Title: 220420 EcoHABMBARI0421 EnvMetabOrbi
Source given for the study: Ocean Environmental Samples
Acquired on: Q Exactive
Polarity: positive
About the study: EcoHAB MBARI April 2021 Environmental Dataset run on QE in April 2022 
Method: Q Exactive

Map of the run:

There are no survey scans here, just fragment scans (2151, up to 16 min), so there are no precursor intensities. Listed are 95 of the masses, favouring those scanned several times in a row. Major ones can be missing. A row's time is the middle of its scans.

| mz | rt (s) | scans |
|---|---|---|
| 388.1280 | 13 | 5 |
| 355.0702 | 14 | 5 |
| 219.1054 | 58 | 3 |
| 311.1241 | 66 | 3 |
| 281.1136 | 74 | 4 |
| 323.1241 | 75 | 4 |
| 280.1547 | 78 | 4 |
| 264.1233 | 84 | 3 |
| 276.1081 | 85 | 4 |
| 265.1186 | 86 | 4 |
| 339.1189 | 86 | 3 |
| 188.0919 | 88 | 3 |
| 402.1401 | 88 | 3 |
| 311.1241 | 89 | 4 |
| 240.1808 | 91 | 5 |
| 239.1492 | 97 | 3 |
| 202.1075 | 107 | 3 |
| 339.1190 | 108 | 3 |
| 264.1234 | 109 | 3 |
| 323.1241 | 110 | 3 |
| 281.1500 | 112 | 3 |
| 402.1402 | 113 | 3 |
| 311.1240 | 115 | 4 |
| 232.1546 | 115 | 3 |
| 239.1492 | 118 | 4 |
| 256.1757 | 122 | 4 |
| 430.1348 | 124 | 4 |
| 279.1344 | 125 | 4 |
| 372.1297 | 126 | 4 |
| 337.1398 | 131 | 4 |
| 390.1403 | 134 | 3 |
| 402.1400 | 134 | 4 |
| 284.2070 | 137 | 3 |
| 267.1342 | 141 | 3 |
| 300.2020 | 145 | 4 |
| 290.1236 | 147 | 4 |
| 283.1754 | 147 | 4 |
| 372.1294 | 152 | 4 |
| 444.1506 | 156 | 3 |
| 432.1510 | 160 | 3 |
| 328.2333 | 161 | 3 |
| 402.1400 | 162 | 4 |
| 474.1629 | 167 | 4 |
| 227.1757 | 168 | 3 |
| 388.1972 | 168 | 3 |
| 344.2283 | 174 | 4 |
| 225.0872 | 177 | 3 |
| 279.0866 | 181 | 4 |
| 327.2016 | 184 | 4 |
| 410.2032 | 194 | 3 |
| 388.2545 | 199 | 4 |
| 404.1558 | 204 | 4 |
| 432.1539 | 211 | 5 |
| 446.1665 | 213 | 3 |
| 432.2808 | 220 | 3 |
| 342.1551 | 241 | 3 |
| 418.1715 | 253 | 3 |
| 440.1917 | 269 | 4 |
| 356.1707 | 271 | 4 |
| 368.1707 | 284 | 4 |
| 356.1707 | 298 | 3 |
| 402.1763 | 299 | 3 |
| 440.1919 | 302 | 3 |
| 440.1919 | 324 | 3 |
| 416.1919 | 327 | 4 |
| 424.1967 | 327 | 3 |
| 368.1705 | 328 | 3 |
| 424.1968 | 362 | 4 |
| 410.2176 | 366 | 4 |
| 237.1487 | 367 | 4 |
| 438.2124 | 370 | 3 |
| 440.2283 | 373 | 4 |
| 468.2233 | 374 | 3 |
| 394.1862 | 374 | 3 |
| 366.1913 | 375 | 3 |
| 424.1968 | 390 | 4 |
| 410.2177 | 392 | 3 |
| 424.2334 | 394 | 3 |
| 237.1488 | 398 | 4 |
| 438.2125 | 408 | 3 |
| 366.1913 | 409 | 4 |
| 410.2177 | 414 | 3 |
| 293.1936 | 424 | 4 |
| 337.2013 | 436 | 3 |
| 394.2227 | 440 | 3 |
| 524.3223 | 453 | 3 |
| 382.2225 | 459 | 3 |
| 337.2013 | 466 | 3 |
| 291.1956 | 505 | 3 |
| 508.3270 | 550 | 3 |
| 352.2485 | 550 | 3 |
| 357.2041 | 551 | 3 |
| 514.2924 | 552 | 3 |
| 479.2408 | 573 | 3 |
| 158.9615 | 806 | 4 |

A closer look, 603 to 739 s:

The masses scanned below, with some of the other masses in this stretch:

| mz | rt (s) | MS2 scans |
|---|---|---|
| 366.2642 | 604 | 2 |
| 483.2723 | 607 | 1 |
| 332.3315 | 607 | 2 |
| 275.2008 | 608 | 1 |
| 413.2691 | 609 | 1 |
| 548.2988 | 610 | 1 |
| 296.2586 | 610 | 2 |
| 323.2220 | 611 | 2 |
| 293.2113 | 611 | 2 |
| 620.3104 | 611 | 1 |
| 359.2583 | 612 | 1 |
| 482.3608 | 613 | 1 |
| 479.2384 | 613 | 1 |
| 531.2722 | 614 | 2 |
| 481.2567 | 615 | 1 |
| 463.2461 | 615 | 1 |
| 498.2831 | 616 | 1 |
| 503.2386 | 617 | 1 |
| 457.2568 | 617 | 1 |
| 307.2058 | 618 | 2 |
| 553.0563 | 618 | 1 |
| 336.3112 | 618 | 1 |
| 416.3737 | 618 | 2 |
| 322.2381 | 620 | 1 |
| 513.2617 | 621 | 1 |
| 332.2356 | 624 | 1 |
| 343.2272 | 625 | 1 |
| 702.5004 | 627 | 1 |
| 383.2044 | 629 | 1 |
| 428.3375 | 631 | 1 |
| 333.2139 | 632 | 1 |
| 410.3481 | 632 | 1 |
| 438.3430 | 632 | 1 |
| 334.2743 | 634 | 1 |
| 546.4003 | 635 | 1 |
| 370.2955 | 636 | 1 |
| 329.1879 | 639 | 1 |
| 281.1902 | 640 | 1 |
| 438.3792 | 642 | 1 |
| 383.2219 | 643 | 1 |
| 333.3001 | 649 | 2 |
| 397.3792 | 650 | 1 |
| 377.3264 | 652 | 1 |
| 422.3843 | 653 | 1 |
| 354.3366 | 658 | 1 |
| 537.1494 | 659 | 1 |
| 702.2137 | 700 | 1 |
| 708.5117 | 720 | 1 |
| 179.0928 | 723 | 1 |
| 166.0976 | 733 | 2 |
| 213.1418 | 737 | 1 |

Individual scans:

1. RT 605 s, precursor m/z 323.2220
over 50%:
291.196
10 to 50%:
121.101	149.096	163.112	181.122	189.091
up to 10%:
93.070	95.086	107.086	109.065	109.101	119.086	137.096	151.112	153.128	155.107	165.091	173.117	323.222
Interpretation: Tentatively the lipid FA 18:4;O2 methyl ester (C19H30O4, [M+H]+). Confidence 0.55.
Assigned peaks:
- 93.070 C7H9+
- 95.086 C7H11+
- 107.086 C8H11+
- 109.101 C8H13+
- 119.086 C9H11+
- 121.101 C9H13+
- 137.096 C9H13O+
- 149.096 C10H13O+
- 153.128 C10H17O+
- 155.107 C9H15O2+
- 163.112 C11H15O+
- 165.091 C10H13O2+
- 173.117 C9H17O3+
- 181.122 C11H17O2+
- 291.196 C18H27O3+
- 323.222 C19H31O4+ (precursor)

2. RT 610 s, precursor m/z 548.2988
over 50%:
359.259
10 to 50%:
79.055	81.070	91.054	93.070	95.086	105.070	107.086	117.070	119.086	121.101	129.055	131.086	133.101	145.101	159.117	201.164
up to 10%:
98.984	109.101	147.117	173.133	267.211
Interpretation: Tentatively the lipid LPG 20:5 (C26H43O9P, [M+NH4]+). Confidence 0.57.
Assigned peaks:
- 79.055 C6H7+
- 81.070 C6H9+
- 91.054 C7H7+
- 93.070 C7H9+
- 95.086 C7H11+
- 98.984 H4O4P+
- 105.070 C8H9+
- 107.086 C8H11+
- 109.101 C8H13+
- 117.070 C9H9+
- 119.086 C9H11+
- 121.101 C9H13+
- 129.055 C6H9O3+
- 131.086 C10H11+
- 133.101 C10H13+
- 145.101 C11H13+
- 147.117 C11H15+
- 159.117 C12H15+
- 173.133 C13H17+
- 201.164 C15H21+
- 267.211 C20H27+
- 359.259 C23H35O3+

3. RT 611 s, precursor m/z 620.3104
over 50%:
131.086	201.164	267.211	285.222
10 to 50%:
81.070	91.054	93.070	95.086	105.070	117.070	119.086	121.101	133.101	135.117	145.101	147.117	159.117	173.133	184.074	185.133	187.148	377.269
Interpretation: Fragments with one fitting formula: 173.133 C13H17+, 159.117 C12H15+, 147.117 C11H15+, 145.101 C11H13+, 135.117 C10H15+, 133.101 C10H13+, 131.086 C10H11+, 121.101 C9H13+, 119.086 C9H11+, 117.070 C9H9+, 105.070 C8H9+, 95.086 C7H11+, 93.070 C7H9+, 91.054 C7H7+, 81.070 C6H9+. Possible markers: 91.054 (benzyl or tropylium). No formula scored well. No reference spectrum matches.

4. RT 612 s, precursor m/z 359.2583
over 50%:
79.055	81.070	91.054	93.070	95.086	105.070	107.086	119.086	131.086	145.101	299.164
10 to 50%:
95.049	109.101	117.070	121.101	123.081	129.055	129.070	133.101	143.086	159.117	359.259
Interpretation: Composition C23H35O3+; not identified further. Confidence 1.00.
Assigned peaks:
- 79.055 C6H7+
- 81.070 C6H9+
- 91.054 C7H7+
- 93.070 C7H9+
- 95.049 C6H7O+
- 95.086 C7H11+
- 105.070 C8H9+
- 107.086 C8H11+
- 109.101 C8H13+
- 117.070 C9H9+
- 119.086 C9H11+
- 121.101 C9H13+
- 123.081 C8H11O+
- 129.055 C6H9O3+
- 129.070 C10H9+
- 131.086 C10H11+
- 133.101 C10H13+
- 143.086 C11H11+
- 145.101 C11H13+
- 159.117 C12H15+
- 359.259 C23H35O3+ (precursor)

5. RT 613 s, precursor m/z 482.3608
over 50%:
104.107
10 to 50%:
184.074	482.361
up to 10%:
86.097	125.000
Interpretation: Likely the lipid LPC O-16:0 (C24H52NO6P, [M+H]+). Confidence 0.84.
Assigned peaks:
- 86.097 C5H12N+
- 104.107 C5H14NO+
- 125.000 C2H6O4P+
- 184.074 C5H15NO4P+
- 482.361 C24H53NO6P+ (precursor)

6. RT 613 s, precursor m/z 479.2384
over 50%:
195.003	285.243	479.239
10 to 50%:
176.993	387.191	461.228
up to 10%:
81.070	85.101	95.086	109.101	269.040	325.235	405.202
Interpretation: Likely the lipid LPG 14:0 (C20H41O9P, [M+Na]+). Confidence 0.89.
Assigned peaks:
- 81.070 C6H9+
- 95.086 C7H11+
- 109.101 C8H13+
- 176.993 C3H7NaO5P+
- 195.003 C3H9NaO6P+
- 269.040 C6H15NaO8P+
- 285.243 C17H33O3+
- 325.235 C17H34NaO4+
- 387.191 C17H33NaO6P+
- 461.228 C20H39NaO8P+
- 479.239 C20H41NaO9P+ (precursor)

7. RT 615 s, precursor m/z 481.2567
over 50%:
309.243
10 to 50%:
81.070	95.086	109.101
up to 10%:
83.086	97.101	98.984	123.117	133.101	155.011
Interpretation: Lipid LPG 16:2 (C22H41O9P, [M+H]+); chains and positions are not fixed. Confidence 0.91.
Assigned peaks:
- 81.070 C6H9+
- 83.086 C6H11+
- 95.086 C7H11+
- 109.101 C8H13+
- 123.117 C9H15+
- 309.243 C19H33O3+

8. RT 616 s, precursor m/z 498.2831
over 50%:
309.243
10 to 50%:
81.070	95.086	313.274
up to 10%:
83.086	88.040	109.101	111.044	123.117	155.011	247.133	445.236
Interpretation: Comes out with scan 7, and together they fit one molecule, C22H41O9P, as [M+H]+ there and [M+NH4]+ here. So this ion is probably C22H45NO9P+.
Assigned peaks:
- 81.070 C6H9+
- 83.086 C6H11+
- 95.086 C7H11+
- 109.101 C8H13+
- 111.044 C6H7O2+
- 155.011 C3H8O5P+
- 247.133 C15H19O3+
- 309.243 C19H33O3+
- 313.274 C19H37O3+

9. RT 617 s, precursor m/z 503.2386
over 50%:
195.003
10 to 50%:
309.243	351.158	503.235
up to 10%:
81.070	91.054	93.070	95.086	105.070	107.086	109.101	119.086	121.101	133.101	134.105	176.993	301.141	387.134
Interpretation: Comes out with scan 7, and together they fit one molecule, C22H41O9P, as [M+H]+ there and [M+Na]+ here. Likely the lipid LPG 16:2 (C22H41O9P, [M+Na]+). Confidence 0.87.
Assigned peaks:
- 81.070 C6H9+
- 95.086 C7H11+
- 105.070 C8H9+
- 109.101 C8H13+
- 133.101 C10H13+
- 176.993 C3H7NaO5P+
- 195.003 C3H9NaO6P+
- 301.141 C11H26O7P+
- 309.243 C19H33O3+
- 503.235 C22H41NaO9P+ (precursor)

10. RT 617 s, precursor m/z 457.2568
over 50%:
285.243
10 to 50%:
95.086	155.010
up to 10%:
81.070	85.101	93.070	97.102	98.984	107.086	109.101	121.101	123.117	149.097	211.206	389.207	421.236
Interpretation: Elutes with scan 6, and the two masses fit one molecule, C20H41O9P, as [M+Na]+ there and [M+H]+ here. Likely the lipid LPG 14:0 (C20H41O9P, [M+H]+). Confidence 0.86.
Assigned peaks:
- 81.070 C6H9+
- 85.101 C6H13+
- 93.070 C7H9+
- 95.086 C7H11+
- 98.984 H4O4P+
- 109.101 C8H13+
- 155.010 C3H8O5P+
- 285.243 C17H33O3+
- 421.236 C20H38O7P+

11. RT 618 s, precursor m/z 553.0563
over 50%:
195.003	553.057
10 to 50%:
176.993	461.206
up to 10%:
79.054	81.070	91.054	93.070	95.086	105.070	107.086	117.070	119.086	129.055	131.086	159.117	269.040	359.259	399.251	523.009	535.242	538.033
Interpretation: Fragments with one fitting formula: 131.086 C10H11+, 119.086 C9H11+, 117.070 C9H9+, 107.086 C8H11+, 105.070 C8H9+, 95.086 C7H11+, 93.070 C7H9+, 91.054 C7H7+, 81.070 C6H9+, 79.054 C6H7+. Tentative formulas, best first: C17H23NaO17P+, score 0.10. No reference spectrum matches.

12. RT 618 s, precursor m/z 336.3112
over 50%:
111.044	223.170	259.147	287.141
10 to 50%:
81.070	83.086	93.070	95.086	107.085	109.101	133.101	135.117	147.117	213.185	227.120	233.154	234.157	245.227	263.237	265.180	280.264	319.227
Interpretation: Best ion formula, uncertain: C18H42NO4+. A better scan would help confirm this. Much of the strong signal is not assigned to this ion.

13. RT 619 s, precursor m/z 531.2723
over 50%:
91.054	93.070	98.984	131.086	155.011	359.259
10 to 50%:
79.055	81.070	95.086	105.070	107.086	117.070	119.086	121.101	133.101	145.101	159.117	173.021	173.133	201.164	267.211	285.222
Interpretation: Appears at about the same time as scan 2, and together they fit one molecule, C26H43O9P, as [M+NH4]+ there and [M+H]+ here. Tentatively the lipid LPG 20:5 (C26H43O9P, [M+H]+). Confidence 0.59.
Assigned peaks:
- 79.055 C6H7+
- 81.070 C6H9+
- 91.054 C7H7+
- 93.070 C7H9+
- 95.086 C7H11+
- 98.984 H4O4P+
- 105.070 C8H9+
- 107.086 C8H11+
- 117.070 C9H9+
- 119.086 C9H11+
- 121.101 C9H13+
- 131.086 C10H11+
- 133.101 C10H13+
- 145.101 C11H13+
- 155.011 C3H8O5P+
- 159.117 C12H15+
- 173.021 C3H10O6P+
- 173.133 C13H17+
- 201.164 C15H21+
- 267.211 C20H27+
- 285.222 C20H29O+
- 359.259 C23H35O3+

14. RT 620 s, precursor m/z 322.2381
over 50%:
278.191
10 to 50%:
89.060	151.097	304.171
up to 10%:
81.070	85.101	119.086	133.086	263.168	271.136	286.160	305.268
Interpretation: C19H32NO3+; most likely C19H28O3 as [M+NH4]+. No structure assigned. Much of the strong signal is not assigned to this ion.

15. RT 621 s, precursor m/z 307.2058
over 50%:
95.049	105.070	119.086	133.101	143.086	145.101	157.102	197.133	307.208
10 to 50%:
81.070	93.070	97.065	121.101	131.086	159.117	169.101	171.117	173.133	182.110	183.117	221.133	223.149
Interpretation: Best ion formula, uncertain: C22H27O+. Confidence 0.81.
Assigned peaks:
- 81.070 C6H9+
- 93.070 C7H9+
- 95.049 C6H7O+
- 97.065 C6H9O+
- 105.070 C8H9+
- 119.086 C9H11+
- 121.101 C9H13+
- 131.086 C10H11+
- 133.101 C10H13+
- 143.086 C11H11+
- 145.101 C11H13+
- 157.102 C12H13+
- 159.117 C12H15+
- 169.101 C13H13+
- 171.117 C13H15+
- 173.133 C13H17+
- 182.110 C14H14+•
- 183.117 C14H15+
- 197.133 C15H17+
- 221.133 C17H17+
- 223.149 C17H19+
- 307.208 C22H27O+ (precursor)

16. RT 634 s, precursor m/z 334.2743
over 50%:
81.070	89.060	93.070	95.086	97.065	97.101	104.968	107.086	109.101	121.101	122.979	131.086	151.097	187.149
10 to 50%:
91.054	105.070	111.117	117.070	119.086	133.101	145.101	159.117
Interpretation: C21H36NO2+; most likely C21H32O2 as [M+NH4]+. No structure assigned. Confidence 0.83.
Assigned peaks:
- 81.070 C6H9+
- 91.054 C7H7+
- 93.070 C7H9+
- 95.086 C7H11+
- 97.065 C6H9O+
- 97.101 C7H13+
- 105.070 C8H9+
- 107.086 C8H11+
- 109.101 C8H13+
- 111.117 C8H15+
- 117.070 C9H9+
- 119.086 C9H11+
- 121.101 C9H13+
- 131.086 C10H11+
- 133.101 C10H13+
- 145.101 C11H13+
- 159.117 C12H15+
- 187.149 C14H19+

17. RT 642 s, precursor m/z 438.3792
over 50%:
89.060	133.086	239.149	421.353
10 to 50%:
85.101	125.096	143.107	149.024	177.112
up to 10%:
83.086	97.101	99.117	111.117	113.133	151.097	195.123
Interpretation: C23H52NO6+; most likely C23H48O6 as [M+NH4]+. No structure assigned. Confidence 0.98.
Assigned peaks:
- 83.086 C6H11+
- 85.101 C6H13+
- 97.101 C7H13+
- 99.117 C7H15+
- 111.117 C8H15+
- 113.133 C8H17+
- 125.096 C8H13O+
- 143.107 C8H15O2+
- 151.097 C6H15O4+
- 195.123 C8H19O5+
- 239.149 C10H23O6+
- 421.353 C23H49O6+

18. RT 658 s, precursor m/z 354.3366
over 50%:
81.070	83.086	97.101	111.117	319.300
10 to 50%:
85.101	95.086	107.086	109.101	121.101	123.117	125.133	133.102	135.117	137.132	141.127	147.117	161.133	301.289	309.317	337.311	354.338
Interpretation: Composition C22H44NO2+; not identified further. Confidence 0.96.
Assigned peaks:
- 81.070 C6H9+
- 83.086 C6H11+
- 85.101 C6H13+
- 95.086 C7H11+
- 97.101 C7H13+
- 107.086 C8H11+
- 109.101 C8H13+
- 111.117 C8H15+
- 121.101 C9H13+
- 123.117 C9H15+
- 125.133 C9H17+
- 133.102 C10H13+
- 135.117 C10H15+
- 137.132 C10H17+
- 141.127 C9H17O+
- 147.117 C11H15+
- 161.133 C12H17+
- 301.289 C22H37+
- 319.300 C22H39O+
- 337.311 C22H41O2+
- 354.338 C22H44NO2+ (precursor)

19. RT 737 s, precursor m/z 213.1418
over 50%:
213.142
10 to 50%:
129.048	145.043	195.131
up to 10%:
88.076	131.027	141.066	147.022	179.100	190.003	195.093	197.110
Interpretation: Precursor loses H2O to 195.131. No formula scored well. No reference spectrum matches.

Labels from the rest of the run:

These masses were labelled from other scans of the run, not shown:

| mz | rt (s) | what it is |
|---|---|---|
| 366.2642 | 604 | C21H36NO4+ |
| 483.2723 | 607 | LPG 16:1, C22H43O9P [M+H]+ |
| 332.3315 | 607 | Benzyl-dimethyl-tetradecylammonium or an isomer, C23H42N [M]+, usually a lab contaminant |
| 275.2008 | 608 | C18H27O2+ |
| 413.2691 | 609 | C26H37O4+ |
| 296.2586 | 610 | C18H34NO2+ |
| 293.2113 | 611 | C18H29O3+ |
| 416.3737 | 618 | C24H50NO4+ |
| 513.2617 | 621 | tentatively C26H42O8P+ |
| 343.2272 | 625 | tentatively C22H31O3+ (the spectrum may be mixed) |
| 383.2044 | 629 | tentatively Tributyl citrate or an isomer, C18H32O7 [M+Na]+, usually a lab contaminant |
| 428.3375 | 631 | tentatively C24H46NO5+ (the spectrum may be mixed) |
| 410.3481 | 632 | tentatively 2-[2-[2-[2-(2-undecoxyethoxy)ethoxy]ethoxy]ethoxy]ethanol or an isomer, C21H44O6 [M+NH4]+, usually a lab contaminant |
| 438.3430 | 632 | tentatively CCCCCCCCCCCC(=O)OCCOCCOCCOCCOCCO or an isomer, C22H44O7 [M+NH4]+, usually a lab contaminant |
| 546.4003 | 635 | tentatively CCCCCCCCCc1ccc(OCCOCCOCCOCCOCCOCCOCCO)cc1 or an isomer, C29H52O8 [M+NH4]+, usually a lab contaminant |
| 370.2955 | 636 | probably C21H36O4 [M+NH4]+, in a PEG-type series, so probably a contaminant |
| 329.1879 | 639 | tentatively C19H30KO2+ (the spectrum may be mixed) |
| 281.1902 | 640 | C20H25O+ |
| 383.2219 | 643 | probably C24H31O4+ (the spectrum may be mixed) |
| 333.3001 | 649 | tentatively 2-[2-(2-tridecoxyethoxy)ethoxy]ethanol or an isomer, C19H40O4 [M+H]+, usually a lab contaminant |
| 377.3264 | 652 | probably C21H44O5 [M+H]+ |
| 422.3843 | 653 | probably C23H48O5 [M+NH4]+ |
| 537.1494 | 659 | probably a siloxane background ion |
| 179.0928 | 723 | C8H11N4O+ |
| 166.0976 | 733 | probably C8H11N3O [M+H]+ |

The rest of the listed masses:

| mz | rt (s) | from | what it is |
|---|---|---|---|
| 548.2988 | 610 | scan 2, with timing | probably [M+NH4]+ of the molecule that gives 531.2722 (tentatively LPG 20:5) |
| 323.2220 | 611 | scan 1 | tentatively FA 18:4;O2 methyl ester, C19H30O4 [M+H]+ |
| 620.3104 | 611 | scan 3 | unknown |
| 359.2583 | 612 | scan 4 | C23H35O3+ |
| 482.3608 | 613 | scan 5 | likely LPC O-16:0, C24H52NO6P [M+H]+ |
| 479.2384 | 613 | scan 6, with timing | probably [M+Na]+ of the molecule that gives 457.2568 (likely LPG 14:0) |
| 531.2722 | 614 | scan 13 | tentatively LPG 20:5, C26H43O9P [M+H]+ |
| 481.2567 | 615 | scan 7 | LPG 16:2, C22H41O9P [M+H]+ |
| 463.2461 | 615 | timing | probably [M+H-H2O]+ of the molecule that gives 481.2567 (LPG 16:2) |
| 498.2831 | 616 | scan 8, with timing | probably [M+NH4]+ of the molecule that gives 481.2567 (LPG 16:2) |
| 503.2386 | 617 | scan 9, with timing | probably [M+Na]+ of the molecule that gives 481.2567 (LPG 16:2) |
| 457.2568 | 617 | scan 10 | likely LPG 14:0, C20H41O9P [M+H]+ |
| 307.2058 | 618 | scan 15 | tentatively C22H27O+ |
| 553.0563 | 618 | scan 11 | unknown |
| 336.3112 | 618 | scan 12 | tentatively C18H42NO4+ (the spectrum may be mixed) |
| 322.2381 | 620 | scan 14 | probably C19H28O3 [M+NH4]+ (the spectrum may be mixed) |
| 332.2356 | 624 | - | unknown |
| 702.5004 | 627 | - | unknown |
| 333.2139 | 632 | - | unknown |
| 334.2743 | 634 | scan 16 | probably C21H32O2 [M+NH4]+ |
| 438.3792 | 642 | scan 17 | probably C23H48O6 [M+NH4]+ |
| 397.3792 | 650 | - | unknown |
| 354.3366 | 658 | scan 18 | C22H44NO2+ |
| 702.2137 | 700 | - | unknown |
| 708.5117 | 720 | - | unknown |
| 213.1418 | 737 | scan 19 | unknown |

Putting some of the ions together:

- At 614 s, 2 masses probably come from one molecule, tentatively LPG 20:5 (C26H43O9P): 531.2722 [M+H]+ and 548.2988 [M+NH4]+.
- At 615 s, 4 masses probably come from one molecule, LPG 16:2 (C22H41O9P): 481.2567 [M+H]+, 503.2386 [M+Na]+, 498.2831 [M+NH4]+ and 463.2461 [M+H-H2O]+.
- At 617 s, 2 masses probably come from one molecule, likely LPG 14:0 (C20H41O9P): 457.2568 [M+H]+ and 479.2384 [M+Na]+.